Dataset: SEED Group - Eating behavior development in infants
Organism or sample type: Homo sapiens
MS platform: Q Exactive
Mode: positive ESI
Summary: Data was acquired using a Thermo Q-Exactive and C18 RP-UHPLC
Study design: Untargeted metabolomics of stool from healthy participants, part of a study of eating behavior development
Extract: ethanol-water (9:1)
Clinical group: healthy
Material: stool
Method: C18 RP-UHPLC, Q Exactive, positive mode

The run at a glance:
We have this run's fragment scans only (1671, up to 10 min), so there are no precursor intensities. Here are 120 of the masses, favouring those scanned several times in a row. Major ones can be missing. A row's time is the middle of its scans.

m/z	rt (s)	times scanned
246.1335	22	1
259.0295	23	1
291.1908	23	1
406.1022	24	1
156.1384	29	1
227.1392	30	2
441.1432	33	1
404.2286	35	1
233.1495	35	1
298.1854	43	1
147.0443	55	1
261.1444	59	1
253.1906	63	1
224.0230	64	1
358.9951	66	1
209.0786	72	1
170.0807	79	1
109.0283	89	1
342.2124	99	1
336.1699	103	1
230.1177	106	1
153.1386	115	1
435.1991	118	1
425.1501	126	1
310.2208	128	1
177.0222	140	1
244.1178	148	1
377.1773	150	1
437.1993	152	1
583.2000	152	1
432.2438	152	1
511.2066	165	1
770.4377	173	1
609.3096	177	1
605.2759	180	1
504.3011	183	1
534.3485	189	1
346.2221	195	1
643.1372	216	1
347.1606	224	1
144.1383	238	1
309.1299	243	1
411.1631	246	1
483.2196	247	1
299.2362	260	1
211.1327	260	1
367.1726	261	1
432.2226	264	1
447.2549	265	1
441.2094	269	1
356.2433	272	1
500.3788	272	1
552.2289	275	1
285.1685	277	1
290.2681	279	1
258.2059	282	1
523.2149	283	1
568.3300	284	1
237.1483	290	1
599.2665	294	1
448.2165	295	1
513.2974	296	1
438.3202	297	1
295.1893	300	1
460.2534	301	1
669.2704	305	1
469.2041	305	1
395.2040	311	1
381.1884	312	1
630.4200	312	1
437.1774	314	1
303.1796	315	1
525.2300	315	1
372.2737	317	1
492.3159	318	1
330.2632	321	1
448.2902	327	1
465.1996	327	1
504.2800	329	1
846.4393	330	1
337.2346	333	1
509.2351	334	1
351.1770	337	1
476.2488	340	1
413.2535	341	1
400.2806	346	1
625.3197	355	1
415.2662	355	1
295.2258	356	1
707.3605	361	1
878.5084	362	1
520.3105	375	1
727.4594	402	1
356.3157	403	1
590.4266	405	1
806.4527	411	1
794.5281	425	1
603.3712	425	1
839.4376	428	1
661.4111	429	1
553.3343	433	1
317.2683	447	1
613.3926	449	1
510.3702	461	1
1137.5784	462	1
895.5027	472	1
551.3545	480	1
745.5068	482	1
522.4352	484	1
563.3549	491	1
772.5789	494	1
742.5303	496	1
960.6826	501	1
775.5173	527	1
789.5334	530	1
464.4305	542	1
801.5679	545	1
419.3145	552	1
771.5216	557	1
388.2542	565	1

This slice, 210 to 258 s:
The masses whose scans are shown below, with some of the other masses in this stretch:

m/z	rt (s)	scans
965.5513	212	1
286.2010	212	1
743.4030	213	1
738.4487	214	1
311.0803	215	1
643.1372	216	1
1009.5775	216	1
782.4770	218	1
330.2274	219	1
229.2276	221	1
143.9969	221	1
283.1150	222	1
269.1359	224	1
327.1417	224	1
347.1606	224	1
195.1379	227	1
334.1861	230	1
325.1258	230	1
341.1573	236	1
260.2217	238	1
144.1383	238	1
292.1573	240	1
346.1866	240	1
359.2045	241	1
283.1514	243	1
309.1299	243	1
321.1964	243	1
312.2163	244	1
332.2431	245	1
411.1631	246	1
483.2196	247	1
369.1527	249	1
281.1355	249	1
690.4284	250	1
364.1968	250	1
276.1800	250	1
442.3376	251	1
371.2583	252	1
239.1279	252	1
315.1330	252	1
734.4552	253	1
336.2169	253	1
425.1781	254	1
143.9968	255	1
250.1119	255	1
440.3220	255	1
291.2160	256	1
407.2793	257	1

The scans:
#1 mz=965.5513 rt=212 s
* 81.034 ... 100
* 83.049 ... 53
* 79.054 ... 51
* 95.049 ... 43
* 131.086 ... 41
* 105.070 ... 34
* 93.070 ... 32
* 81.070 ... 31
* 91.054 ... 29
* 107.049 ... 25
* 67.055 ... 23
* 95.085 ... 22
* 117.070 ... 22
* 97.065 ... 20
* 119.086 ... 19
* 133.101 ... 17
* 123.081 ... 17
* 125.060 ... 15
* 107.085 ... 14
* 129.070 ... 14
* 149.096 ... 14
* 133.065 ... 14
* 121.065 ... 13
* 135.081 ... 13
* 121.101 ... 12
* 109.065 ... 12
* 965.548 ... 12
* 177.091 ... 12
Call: Ion C44H85O22+, likely [2M+H]+ of C22H42O11; structure open. Another ion of the same compound would help confirm this.
Annotated peaks:
- 67.055 = C5H7+
- 79.054 = C6H7+
- 81.034 = C5H5O+
- 81.070 = C6H9+
- 83.049 = C5H7O+
- 91.054 = C7H7+
- 93.070 = C7H9+
- 95.049 = C6H7O+
- 95.085 = C7H11+
- 97.065 = C6H9O+
- 105.070 = C8H9+
- 107.049 = C7H7O+
- 107.085 = C8H11+
- 109.065 = C7H9O+
- 117.070 = C9H9+
- 119.086 = C9H11+
- 121.065 = C8H9O+
- 121.101 = C9H13+
- 123.081 = C8H11O+
- 125.060 = C7H9O2+
- 129.070 = C10H9+
- 131.086 = C10H11+
- 133.065 = C9H9O+
- 135.081 = C9H11O+
- 149.096 = C10H13O+
- 177.091 = C11H13O2+
- 965.548 = C44H85O22+ (precursor)

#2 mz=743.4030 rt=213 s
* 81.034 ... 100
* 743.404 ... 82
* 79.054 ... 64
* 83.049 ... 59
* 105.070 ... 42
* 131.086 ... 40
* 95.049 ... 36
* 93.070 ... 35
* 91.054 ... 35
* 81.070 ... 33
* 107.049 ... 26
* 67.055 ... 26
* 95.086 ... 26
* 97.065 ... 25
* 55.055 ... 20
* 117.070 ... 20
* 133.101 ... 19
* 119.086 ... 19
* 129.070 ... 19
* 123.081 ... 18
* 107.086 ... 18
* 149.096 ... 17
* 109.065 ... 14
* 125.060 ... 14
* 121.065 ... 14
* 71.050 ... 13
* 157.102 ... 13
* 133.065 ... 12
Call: Ion C32H64NaO17+, likely [M+Na]+ of C32H64O17; structure open. Another ion of the same compound would help confirm this.
Annotated peaks:
- 55.055 = C4H7+
- 67.055 = C5H7+
- 71.050 = C4H7O+
- 79.054 = C6H7+
- 81.034 = C5H5O+
- 81.070 = C6H9+
- 83.049 = C5H7O+
- 91.054 = C7H7+
- 93.070 = C7H9+
- 95.049 = C6H7O+
- 95.086 = C7H11+
- 97.065 = C6H9O+
- 105.070 = C8H9+
- 107.049 = C7H7O+
- 107.086 = C8H11+
- 109.065 = C7H9O+
- 117.070 = C9H9+
- 119.086 = C9H11+
- 121.065 = C8H9O+
- 123.081 = C8H11O+
- 125.060 = C7H9O2+
- 129.070 = C10H9+
- 131.086 = C10H11+
- 133.065 = C9H9O+
- 149.096 = C10H13O+
- 157.102 = C12H13+
- 743.404 = C32H64NaO17+ (precursor)

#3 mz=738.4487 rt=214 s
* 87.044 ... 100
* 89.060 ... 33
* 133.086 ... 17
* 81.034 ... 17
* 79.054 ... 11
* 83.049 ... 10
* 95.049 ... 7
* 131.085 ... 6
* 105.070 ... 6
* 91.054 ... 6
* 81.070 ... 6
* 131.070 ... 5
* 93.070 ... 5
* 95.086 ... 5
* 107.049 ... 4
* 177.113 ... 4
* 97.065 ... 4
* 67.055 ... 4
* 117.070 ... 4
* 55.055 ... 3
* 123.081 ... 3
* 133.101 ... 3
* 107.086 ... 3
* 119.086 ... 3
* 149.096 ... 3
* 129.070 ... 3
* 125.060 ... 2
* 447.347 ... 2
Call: Elutes with scan 2, and the two masses fit one molecule, C32H64O17, as [M+Na]+ there and [M+NH4]+ here. The ion is then C32H68NO17+.
Chance of each structure for C32H64O17 [M+NH4]+:
- CC(=O)OCCOCCOCCOCCOCCOCCOCCOCCOCCOCCOCCOCCOCCOCCOCCO 32%
- none of these 68%
Annotated peaks:
- 79.054 = C6H7+
- 81.034 = C5H5O+
- 81.070 = C6H9+
- 83.049 = C5H7O+
- 87.044 = C4H7O2+
- 89.060 = C4H9O2+
- 91.054 = C7H7+
- 93.070 = C7H9+
- 95.049 = C6H7O+
- 95.086 = C7H11+
- 105.070 = C8H9+
- 107.049 = C7H7O+
- 131.070 = C6H11O3+
- 131.085 = C10H11+
- 177.113 = C8H17O4+

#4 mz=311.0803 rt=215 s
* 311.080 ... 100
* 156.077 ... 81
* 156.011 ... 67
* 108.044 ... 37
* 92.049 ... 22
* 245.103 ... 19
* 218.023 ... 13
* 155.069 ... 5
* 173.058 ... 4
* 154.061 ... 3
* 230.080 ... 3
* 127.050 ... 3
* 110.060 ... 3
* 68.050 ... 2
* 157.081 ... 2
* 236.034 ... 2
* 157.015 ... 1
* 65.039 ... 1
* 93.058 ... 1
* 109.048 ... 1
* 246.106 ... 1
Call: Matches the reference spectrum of Sulfadimethoxine. Formula C12H14N4O4S, ion [M+H]+, structure COc1cc(NS(=O)(=O)c2ccc(N)cc2)nc(OC)n1. Alternative with the same formula: Sulfadoxine (COc1ncnc(NS(=O)(=O)c2ccc(N)cc2)c1OC). Compound class: Benzenoids / Benzene and substituted derivatives.
Annotated peaks:
- 65.039 = C5H5+
- 92.049 = C6H6N+
- 108.044 = C6H6NO+
- 110.060 = C6H8NO+
- 127.050 = C5H7N2O2+ loss of C7H8N2O2S
- 154.061 = C6H8N3O2+ loss of C6H7NO2S
- 156.011 = C6H6NO2S+ loss of C6H9N3O2
- 156.077 = C6H10N3O2+ loss of C6H5NO2S
- 218.023 = C6H8N3O4S+ loss of C6H7N
- 245.103 = C12H13N4O2+ loss of H2O2S
- 311.080 = C12H15N4O4S+ (precursor)

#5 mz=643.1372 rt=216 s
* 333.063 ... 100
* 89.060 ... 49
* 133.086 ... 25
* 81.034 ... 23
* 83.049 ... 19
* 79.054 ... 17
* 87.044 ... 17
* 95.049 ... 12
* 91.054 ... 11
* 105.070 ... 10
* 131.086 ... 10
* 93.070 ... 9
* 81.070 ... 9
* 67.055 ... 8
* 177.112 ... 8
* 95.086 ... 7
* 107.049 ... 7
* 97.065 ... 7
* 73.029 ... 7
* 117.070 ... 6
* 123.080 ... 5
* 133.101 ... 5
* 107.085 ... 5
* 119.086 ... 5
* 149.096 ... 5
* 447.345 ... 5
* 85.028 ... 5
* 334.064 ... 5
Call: Comes out with scan 4, and together they fit one molecule, C12H14N4O4S, as [M+H]+ there and [2M+Na]+ here. Tentatively Sulfadimethoxine, COc1cc(NS(=O)(=O)c2ccc(N)cc2)nc(OC)n1 (C12H14N4O4S, [2M+Na]+). Another ion of the same compound would help confirm this.
Annotated peaks:
- 67.055 = C5H7+
- 73.029 = C3H5O2+
- 79.054 = C6H7+
- 81.034 = C5H5O+
- 81.070 = C6H9+
- 83.049 = C5H7O+
- 85.028 = C4H5O2+
- 87.044 = C4H7O2+
- 89.060 = C4H9O2+
- 91.054 = C7H7+
- 93.070 = C7H9+
- 95.049 = C6H7O+
- 95.086 = C7H11+
- 97.065 = C6H9O+
- 105.070 = C8H9+
- 107.049 = C7H7O+
- 107.085 = C8H11+
- 117.070 = C9H9+
- 119.086 = C9H11+
- 123.080 = C8H11O+
- 131.086 = C10H11+
- 149.096 = C10H13O+
- 177.112 = C8H17O4+

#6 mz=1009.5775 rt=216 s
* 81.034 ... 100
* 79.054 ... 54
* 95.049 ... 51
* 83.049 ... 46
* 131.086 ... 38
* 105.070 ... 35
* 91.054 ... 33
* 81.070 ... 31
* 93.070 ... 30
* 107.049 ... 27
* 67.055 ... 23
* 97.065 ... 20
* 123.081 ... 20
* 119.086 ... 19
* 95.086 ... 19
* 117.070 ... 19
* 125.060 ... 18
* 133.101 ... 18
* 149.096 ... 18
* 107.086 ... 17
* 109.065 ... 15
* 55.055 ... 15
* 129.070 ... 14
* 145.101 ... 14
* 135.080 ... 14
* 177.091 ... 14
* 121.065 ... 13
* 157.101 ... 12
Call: Tentatively OCCOCCOCCOCCOCCOCCOCCOCCOCCOCCOCCOCCOCCOCCOCCOCCOCCOCCOCCOCCOCCOCCO (C44H90O23, [M+Na]+). Another ion of the same compound would help confirm this.
Annotated peaks:
- 55.055 = C4H7+
- 67.055 = C5H7+
- 79.054 = C6H7+
- 81.034 = C5H5O+
- 81.070 = C6H9+
- 83.049 = C5H7O+
- 91.054 = C7H7+
- 93.070 = C7H9+
- 95.049 = C6H7O+
- 95.086 = C7H11+
- 97.065 = C6H9O+
- 105.070 = C8H9+
- 107.049 = C7H7O+
- 107.086 = C8H11+
- 109.065 = C7H9O+
- 117.070 = C9H9+
- 119.086 = C9H11+
- 121.065 = C8H9O+
- 123.081 = C8H11O+
- 125.060 = C7H9O2+
- 129.070 = C10H9+
- 131.086 = C10H11+
- 135.080 = C9H11O+
- 145.101 = C11H13+
- 149.096 = C10H13O+
- 157.101 = C12H13+
- 177.091 = C11H13O2+

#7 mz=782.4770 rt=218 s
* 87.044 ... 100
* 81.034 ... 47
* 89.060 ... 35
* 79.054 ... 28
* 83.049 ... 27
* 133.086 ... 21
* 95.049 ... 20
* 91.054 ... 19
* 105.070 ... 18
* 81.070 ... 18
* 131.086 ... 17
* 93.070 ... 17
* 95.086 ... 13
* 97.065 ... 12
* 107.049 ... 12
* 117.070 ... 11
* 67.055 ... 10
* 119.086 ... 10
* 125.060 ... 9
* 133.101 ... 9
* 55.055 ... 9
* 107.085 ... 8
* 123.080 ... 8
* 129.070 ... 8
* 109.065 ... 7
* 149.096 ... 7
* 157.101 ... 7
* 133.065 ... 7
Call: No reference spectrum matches. No formula scored well. By mass alone: 157.101 C12H13+, 149.096 C10H13O+, 131.086 C10H11+, 129.070 C10H9+, 125.060 C7H9O2+, 123.080 C8H11O+, 119.086 C9H11+, 117.070 C9H9+, 109.065 C7H9O+, 107.085 C8H11+, 107.049 C7H7O+, 105.070 C8H9+, 97.065 C6H9O+, 95.086 C7H11+, 95.049 C6H7O+, 93.070 C7H9+, 91.054 C7H7+, 89.060 C4H9O2+, 87.044 C4H7O2+, 83.049 C5H7O+, 81.070 C6H9+, 81.034 C5H5O+, 79.054 C6H7+, 67.055 C5H7+, 55.055 C4H7+. Possible markers: 91.054 (benzyl or tropylium), 89.060 (polyethylene glycol unit).

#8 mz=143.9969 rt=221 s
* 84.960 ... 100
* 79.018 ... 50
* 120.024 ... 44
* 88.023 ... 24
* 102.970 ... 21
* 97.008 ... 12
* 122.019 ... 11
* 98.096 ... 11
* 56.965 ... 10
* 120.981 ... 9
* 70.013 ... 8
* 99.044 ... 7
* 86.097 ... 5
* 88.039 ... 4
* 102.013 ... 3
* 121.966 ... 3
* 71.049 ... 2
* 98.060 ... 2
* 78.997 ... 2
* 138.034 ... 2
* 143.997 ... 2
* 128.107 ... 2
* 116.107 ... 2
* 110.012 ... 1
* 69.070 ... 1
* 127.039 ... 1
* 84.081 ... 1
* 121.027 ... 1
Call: Likely inorganic or metal-containing ion. This scan alone may not settle the call.

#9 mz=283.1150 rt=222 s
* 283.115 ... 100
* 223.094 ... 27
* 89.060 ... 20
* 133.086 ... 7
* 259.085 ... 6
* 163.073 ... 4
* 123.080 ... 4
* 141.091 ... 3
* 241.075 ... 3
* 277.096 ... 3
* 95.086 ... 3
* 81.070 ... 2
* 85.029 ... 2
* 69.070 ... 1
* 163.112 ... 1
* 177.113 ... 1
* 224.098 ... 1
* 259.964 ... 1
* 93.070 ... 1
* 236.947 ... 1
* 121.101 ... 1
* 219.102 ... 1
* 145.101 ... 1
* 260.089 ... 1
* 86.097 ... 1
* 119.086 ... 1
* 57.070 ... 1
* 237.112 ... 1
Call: Ion C12H20NaO6+, likely [M+Na]+ of C12H20O6; structure open.
Annotated peaks:
- 69.070 = C5H9+
- 81.070 = C6H9+
- 85.029 = C4H5O2+ loss of C8H15NaO4
- 89.060 = C4H9O2+ loss of C8H11NaO4
- 93.070 = C7H9+ loss of C5H11NaO6
- 95.086 = C7H11+ loss of C5H9NaO6
- 121.101 = C9H13+ loss of C3H7NaO6
- 123.080 = C8H11O+ loss of C4H9NaO5
- 141.091 = C8H13O2+ loss of C4H7NaO4
- 163.073 = C8H12NaO2+ loss of C4H8O4
- 163.112 = C11H15O+
- 177.113 = C8H17O4+ loss of C4H3NaO2
- 223.094 = C10H16NaO4+ loss of C2H4O2
- 283.115 = C12H20NaO6+ (precursor)

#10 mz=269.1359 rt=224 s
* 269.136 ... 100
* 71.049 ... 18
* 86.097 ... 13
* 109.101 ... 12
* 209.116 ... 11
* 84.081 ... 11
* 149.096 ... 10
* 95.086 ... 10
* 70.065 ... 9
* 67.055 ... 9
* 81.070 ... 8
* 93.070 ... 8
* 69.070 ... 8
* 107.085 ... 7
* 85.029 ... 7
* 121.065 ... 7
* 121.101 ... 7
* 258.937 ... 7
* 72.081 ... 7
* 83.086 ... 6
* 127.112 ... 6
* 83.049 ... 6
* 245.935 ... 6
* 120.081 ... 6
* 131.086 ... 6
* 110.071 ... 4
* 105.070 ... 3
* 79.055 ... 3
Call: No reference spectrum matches. Ranked ion formulas (unconfirmed): C10H17N6O3+ 0.10. Precursor loses C2H4O2 to 209.116. By mass alone: 131.086 C10H11+, 127.112 C8H15O+, 120.081 C8H10N+, 110.071 C5H8N3+, 109.101 C8H13+, 107.085 C8H11+, 105.070 C8H9+, 95.086 C7H11+, 93.070 C7H9+, 86.097 C5H12N+, 85.029 C4H5O2+, 84.081 C5H10N+, 83.086 C6H11+, 83.049 C5H7O+, 81.070 C6H9+, 79.055 C6H7+, 72.081 C4H10N+, 71.049 C4H7O+, 70.065 C4H8N+, 69.070 C5H9+, 67.055 C5H7+. Possible markers: 120.081 (phenylalanine immonium), 110.071 (histidine immonium), 86.097 (leucine or isoleucine immonium).

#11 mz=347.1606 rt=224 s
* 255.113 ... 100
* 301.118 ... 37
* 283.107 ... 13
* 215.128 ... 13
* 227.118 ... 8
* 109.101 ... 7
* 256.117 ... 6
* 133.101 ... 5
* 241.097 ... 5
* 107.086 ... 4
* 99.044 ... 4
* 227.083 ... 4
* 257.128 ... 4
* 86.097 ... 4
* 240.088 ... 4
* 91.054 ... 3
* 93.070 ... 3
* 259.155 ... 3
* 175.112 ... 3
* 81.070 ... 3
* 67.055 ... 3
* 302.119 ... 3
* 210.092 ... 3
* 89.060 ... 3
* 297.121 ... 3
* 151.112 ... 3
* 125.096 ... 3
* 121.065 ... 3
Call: Ion C18H23N2O5+, likely [M+H]+ of C18H22N2O5; structure open.
Annotated peaks:
- 99.044 = C5H7O2+
- 107.086 = C8H11+
- 109.101 = C8H13+
- 215.128 = C11H19O4+ loss of C7H4N2O
- 227.118 = C14H15N2O+ loss of C4H8O4
- 241.097 = C14H13N2O2+ loss of C4H10O3
- 255.113 = C15H15N2O2+ loss of C3H8O3
- 283.107 = C16H15N2O3+
- 301.118 = C16H17N2O4+ loss of C2H6O

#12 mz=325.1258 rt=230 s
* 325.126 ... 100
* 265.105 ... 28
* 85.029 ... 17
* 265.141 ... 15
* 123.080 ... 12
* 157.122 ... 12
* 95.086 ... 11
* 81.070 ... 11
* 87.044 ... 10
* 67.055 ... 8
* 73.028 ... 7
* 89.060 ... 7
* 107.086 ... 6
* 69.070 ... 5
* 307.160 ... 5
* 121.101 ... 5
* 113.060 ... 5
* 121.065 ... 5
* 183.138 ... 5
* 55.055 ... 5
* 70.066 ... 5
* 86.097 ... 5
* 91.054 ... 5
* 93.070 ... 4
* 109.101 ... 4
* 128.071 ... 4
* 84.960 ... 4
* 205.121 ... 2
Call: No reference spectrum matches. No formula scored well. Precursor loses C2H4O2 to 265.105. By mass alone: 157.122 C9H17O2+, 128.071 C6H10NO2+, 123.080 C8H11O+, 121.101 C9H13+, 121.065 C8H9O+, 113.060 C6H9O2+, 109.101 C8H13+, 107.086 C8H11+, 95.086 C7H11+, 93.070 C7H9+, 91.054 C7H7+, 89.060 C4H9O2+, 87.044 C4H7O2+, 86.097 C5H12N+, 85.029 C4H5O2+, 81.070 C6H9+, 73.028 C3H5O2+, 70.066 C4H8N+, 69.070 C5H9+, 67.055 C5H7+, 55.055 C4H7+. Possible markers: 91.054 (benzyl or tropylium), 89.060 (polyethylene glycol unit), 86.097 (leucine or isoleucine immonium).

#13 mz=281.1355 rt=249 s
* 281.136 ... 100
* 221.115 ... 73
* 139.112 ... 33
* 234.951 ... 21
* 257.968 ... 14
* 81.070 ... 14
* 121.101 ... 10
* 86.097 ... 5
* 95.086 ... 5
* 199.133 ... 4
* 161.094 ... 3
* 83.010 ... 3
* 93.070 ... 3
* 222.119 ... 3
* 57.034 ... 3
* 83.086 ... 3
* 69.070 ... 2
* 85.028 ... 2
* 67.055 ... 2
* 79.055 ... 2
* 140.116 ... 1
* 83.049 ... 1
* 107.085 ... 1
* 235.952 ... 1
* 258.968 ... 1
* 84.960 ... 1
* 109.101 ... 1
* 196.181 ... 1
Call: Best ion formula, uncertain: C13H22NaO5+.
Annotated peaks:
- 81.070 = C6H9+
- 83.010 = C2H4NaO2+ loss of C11H18O3
- 93.070 = C7H9+ loss of C6H13NaO5
- 95.086 = C7H11+ loss of C6H11NaO5
- 121.101 = C9H13+ loss of C4H9NaO5
- 139.112 = C9H15O+ loss of C4H7NaO4
- 161.094 = C9H14NaO+ loss of C4H8O4
- 199.133 = C11H19O3+ loss of C2H3NaO2
- 221.115 = C11H18NaO3+ loss of C2H4O2
- 281.136 = C13H22NaO5+ (precursor)

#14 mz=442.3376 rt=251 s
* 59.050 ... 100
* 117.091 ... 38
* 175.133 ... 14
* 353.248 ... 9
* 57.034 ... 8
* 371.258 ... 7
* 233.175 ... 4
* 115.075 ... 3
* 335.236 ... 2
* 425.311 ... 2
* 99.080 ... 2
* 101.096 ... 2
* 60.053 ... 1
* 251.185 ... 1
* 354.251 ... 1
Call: [M+NH4]+ of C21H44O8, probably PPG (7), CC(O)COC(C)COC(C)COC(C)COC(C)COC(C)COC(C)CO.
Chance of each structure for C21H44O8 [M+NH4]+:
- PPG (7), CC(O)COC(C)COC(C)COC(C)COC(C)COC(C)COC(C)CO 86%
- CC(O)COCC(C)OCC(C)OCC(C)OCC(C)OCC(C)OCC(C)O 3%
- none of these 11%
Annotated peaks:
- 57.034 = C3H5O+
- 59.050 = C3H7O+
- 117.091 = C6H13O2+
- 175.133 = C9H19O3+

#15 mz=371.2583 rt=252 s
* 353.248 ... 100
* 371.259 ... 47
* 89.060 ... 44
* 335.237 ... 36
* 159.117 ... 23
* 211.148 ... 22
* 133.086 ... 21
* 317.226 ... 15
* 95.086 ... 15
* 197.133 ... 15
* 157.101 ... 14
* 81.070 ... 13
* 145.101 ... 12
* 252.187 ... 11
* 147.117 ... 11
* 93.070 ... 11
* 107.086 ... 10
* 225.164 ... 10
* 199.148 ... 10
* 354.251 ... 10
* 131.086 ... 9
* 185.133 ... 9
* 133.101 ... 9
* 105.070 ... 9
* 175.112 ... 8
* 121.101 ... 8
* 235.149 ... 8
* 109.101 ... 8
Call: Ion C24H35O3+, likely [M+H-2H2O]+ of C24H38O5; structure open. Class: Steroids and steroid derivatives.
Chance of each structure for C24H38O5 [M+H-2H2O]+:
- CC(CCC(=O)O)C1CCC2C3C(=CC(O)C12C)C1(C)CCC(O)CC1CC3O 12%
- CC(CCC(=O)O)C1CCC2C3C(=O)C(O)C4CC(O)CCC4(C)C3CCC12C 10%
- CC(CCC(=O)O)C1CCC2C3C(O)C=C4CC(O)CCC4(C)C3C(O)CC12C 3%
- none of these 75%
Annotated peaks:
- 81.070 = C6H9+
- 93.070 = C7H9+
- 95.086 = C7H11+
- 105.070 = C8H9+
- 107.086 = C8H11+
- 109.101 = C8H13+
- 121.101 = C9H13+
- 131.086 = C10H11+
- 145.101 = C11H13+
- 147.117 = C11H15+
- 157.101 = C12H13+
- 159.117 = C12H15+
- 175.112 = C12H15O+ loss of C12H20O2
- 185.133 = C14H17+ loss of C10H18O3
- 197.133 = C15H17+ loss of C9H18O3
- 199.148 = C15H19+ loss of C9H16O3
- 211.148 = C16H19+ loss of C8H16O3
- 225.164 = C17H21+ loss of C7H14O3
- 252.187 = C19H24+•
- 317.226 = C24H29+ loss of 3 H2O
- 335.237 = C24H31O+ loss of 2 H2O
- 353.248 = C24H33O2+ loss of H2O
- 371.259 = C24H35O3+ (precursor)

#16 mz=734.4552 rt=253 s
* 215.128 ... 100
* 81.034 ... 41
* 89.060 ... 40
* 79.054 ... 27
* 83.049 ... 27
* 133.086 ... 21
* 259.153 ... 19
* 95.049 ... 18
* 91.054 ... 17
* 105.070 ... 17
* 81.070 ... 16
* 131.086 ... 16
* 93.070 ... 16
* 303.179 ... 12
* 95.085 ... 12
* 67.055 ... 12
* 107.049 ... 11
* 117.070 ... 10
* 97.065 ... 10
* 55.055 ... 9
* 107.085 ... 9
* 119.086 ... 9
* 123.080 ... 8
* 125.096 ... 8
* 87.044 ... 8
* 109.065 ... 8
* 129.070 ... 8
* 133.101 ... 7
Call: Ion C33H68NO16+, likely [M+NH4]+ of C33H64O16; structure open. This scan alone may not settle the call.
Annotated peaks:
- 55.055 = C4H7+
- 67.055 = C5H7+
- 79.054 = C6H7+
- 81.034 = C5H5O+
- 81.070 = C6H9+
- 83.049 = C5H7O+
- 87.044 = C4H7O2+
- 89.060 = C4H9O2+
- 91.054 = C7H7+
- 93.070 = C7H9+
- 95.049 = C6H7O+
- 95.085 = C7H11+
- 97.065 = C6H9O+
- 105.070 = C8H9+
- 107.049 = C7H7O+
- 107.085 = C8H11+
- 109.065 = C7H9O+
- 117.070 = C9H9+
- 119.086 = C9H11+
- 123.080 = C8H11O+
- 125.096 = C8H13O+
- 129.070 = C10H9+
- 131.086 = C10H11+
- 215.128 = C11H19O4+
- 259.153 = C13H23O5+
- 303.179 = C15H27O6+

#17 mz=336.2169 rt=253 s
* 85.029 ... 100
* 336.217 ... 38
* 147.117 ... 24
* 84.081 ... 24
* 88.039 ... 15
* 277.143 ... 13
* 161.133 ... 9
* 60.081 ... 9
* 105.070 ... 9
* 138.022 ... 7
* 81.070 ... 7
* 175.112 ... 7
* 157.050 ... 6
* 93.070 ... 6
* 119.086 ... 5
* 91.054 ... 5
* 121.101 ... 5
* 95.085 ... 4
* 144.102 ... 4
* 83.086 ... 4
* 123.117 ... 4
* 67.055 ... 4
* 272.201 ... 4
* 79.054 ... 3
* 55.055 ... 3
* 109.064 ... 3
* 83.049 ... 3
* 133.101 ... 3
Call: A weak lead: CAR 12:4, C19H29NO4, [M+H]+.
Annotated peaks:
- 60.081 = C3H10N+
- 81.070 = C6H9+
- 83.086 = C6H11+
- 84.081 = C5H10N+
- 85.029 = C4H5O2+
- 88.039 = C3H6NO2+
- 91.054 = C7H7+
- 93.070 = C7H9+
- 95.085 = C7H11+
- 105.070 = C8H9+
- 119.086 = C9H11+
- 121.101 = C9H13+
- 123.117 = C9H15+
- 144.102 = C7H14NO2+ loss of C12H16O2
- 147.117 = C11H15+ loss of C8H15NO4
- 157.050 = C7H9O4+ loss of C12H21N
- 161.133 = C12H17+ loss of C7H13NO4
- 175.112 = C12H15O+ loss of C7H15NO3
- 277.143 = C16H21O4+ loss of C3H9N
- 336.217 = C19H30NO4+ (precursor)

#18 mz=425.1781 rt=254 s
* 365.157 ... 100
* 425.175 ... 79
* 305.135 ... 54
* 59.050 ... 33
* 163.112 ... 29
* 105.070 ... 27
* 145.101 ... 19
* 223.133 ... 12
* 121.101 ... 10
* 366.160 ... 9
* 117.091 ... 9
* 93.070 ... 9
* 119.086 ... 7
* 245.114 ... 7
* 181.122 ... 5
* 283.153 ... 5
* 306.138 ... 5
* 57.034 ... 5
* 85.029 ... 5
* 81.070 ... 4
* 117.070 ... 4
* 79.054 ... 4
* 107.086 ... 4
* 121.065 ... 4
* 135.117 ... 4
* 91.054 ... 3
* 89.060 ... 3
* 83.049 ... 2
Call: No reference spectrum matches. Ranked ion formulas (unconfirmed): C19H30NaO9+ 0.31. Precursor loses C2H4O2 to 365.157. By mass alone: 163.112 C11H15O+, 145.101 C11H13+, 121.101 C9H13+, 119.086 C9H11+, 117.091 C6H13O2+, 105.070 C8H9+, 93.070 C7H9+, 59.050 C3H7O+.

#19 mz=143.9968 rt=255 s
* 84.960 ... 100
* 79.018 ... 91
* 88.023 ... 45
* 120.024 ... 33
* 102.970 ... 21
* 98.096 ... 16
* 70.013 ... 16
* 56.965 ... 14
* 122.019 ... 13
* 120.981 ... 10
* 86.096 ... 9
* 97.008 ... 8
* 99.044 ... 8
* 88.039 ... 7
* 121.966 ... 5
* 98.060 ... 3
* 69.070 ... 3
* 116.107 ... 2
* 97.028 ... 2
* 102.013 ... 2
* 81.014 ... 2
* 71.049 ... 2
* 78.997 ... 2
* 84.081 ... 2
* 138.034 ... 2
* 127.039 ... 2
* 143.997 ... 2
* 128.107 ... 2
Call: Likely inorganic or metal-containing ion. This scan alone may not settle the call.

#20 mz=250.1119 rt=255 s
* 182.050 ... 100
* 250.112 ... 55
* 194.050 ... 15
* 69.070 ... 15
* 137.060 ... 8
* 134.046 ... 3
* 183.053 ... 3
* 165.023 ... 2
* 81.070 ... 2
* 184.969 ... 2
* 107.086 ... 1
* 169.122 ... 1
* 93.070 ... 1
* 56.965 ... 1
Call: Tentatively N-(3-methylbut-2-enyl)-2-methylsulfanyl-7H-purin-6-amine, CSc1nc(NCC=C(C)C)c2[nH]cnc2n1 (C11H15N5S, [M+H]+).
Chance of each structure for C11H15N5S [M+H]+:
- N-(3-methylbut-2-enyl)-2-methylsulfanyl-7H-purin-6-amine, CSc1nc(NCC=C(C)C)c2[nH]cnc2n1 62%
- none of these 38%
Annotated peaks:
- 69.070 = C5H9+ loss of C6H7N5S
- 182.050 = C6H8N5S+ loss of C5H8
- 194.050 = C7H8N5S+ loss of C4H8
- 250.112 = C11H16N5S+ (precursor)

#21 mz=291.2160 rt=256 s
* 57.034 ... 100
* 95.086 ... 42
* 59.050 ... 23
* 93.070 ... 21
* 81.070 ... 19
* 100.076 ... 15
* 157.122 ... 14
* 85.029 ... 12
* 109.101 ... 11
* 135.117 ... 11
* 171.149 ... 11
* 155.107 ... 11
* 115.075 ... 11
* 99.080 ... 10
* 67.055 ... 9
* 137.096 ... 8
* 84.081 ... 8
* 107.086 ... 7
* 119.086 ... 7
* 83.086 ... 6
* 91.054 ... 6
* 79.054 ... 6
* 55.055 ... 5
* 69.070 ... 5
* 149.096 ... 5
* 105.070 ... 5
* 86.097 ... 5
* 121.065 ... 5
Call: Ion C15H31O5+, likely [M+H]+ of C15H30O5; structure open.
Annotated peaks:
- 55.055 = C4H7+
- 57.034 = C3H5O+
- 59.050 = C3H7O+
- 67.055 = C5H7+
- 69.070 = C5H9+
- 79.054 = C6H7+
- 81.070 = C6H9+
- 83.086 = C6H11+
- 85.029 = C4H5O2+
- 91.054 = C7H7+
- 93.070 = C7H9+
- 95.086 = C7H11+
- 99.080 = C6H11O+ loss of C9H20O4
- 105.070 = C8H9+
- 107.086 = C8H11+
- 109.101 = C8H13+
- 115.075 = C6H11O2+ loss of C9H20O3
- 119.086 = C9H11+
- 121.065 = C8H9O+
- 135.117 = C10H15+
- 137.096 = C9H13O+
- 149.096 = C10H13O+
- 155.107 = C9H15O2+
- 157.122 = C9H17O2+ loss of C6H14O3

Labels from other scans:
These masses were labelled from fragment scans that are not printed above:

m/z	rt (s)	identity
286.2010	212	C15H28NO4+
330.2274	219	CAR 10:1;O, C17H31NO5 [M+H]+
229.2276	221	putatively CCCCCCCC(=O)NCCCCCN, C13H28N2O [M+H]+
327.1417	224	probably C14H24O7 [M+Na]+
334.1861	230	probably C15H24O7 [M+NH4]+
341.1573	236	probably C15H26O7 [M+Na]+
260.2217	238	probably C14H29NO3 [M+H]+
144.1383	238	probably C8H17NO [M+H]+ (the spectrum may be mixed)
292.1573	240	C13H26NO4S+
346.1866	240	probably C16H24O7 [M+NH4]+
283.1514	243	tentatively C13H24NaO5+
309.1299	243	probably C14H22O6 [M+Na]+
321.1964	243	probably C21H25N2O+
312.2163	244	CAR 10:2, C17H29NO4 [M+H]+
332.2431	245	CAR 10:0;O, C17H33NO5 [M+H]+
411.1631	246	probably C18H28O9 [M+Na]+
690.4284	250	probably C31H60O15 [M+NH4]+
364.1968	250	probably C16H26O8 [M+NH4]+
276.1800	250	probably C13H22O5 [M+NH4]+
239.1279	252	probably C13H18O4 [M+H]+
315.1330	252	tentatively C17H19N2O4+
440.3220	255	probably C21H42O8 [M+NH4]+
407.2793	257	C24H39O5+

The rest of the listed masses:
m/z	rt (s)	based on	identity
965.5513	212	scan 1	probably C22H42O11 [2M+H]+, in a PEG-type series, so probably a contaminant
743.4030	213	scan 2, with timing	probably [M+Na]+ of the molecule that gives 738.4487 (C32H64O17)
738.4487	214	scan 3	probably C32H64O17 [M+NH4]+
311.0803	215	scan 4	putatively Sulfadimethoxine or an isomer, C12H14N4O4S [M+H]+, often an added standard
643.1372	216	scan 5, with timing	probably [2M+Na]+ of the molecule that gives 311.0803 (putatively Sulfadimethoxine or an isomer), often an added standard
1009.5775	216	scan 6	tentatively OCCOCCOCCOCCOCCOCCOCCOCCOCCOCCOCCOCCOCCOCCOCCOCCOCCOCCOCCOCCOCCOCCO, C44H90O23 [M+Na]+, usually a lab contaminant
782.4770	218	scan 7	unassigned
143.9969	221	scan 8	probably an inorganic or metal-containing ion
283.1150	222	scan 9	probably C12H20O6 [M+Na]+
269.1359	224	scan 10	unassigned
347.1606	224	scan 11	probably C18H22N2O5 [M+H]+
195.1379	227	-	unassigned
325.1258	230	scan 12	unassigned
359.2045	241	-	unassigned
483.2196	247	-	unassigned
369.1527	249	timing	probably [M+Na]+ of the molecule that gives 364.1968 (C16H26O8)
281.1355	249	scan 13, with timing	probably [M+Na]+ of the molecule that gives 276.1800 (C13H22O5)
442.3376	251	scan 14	likely PPG (7), C21H44O8 [M+NH4]+, usually a lab contaminant
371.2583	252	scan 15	probably C24H38O5 [M+H-2H2O]+
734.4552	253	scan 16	probably C33H64O16 [M+NH4]+
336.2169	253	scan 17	tentatively CAR 12:4, C19H29NO4 [M+H]+
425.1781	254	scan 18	unassigned
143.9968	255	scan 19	probably an inorganic or metal-containing ion
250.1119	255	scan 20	tentatively N-(3-methylbut-2-enyl)-2-methylsulfanyl-7H-purin-6-amine, C11H15N5S [M+H]+
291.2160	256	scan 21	probably C15H30O5 [M+H]+

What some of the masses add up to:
- At 214 s, 2 masses probably come from one molecule, C32H64O17: 738.4487 [M+NH4]+ and 743.4030 [M+Na]+.
- At 215 s, 2 masses probably come from one molecule, putatively Sulfadimethoxine or an isomer (C12H14N4O4S), often an added standard: 311.0803 [M+H]+ and 643.1372 [2M+Na]+.
- At 250 s, 2 masses probably come from one molecule, C16H26O8: 364.1968 [M+NH4]+ and 369.1527 [M+Na]+.
- At 250 s, 2 masses probably come from one molecule, C13H22O5: 276.1800 [M+NH4]+ and 281.1355 [M+Na]+.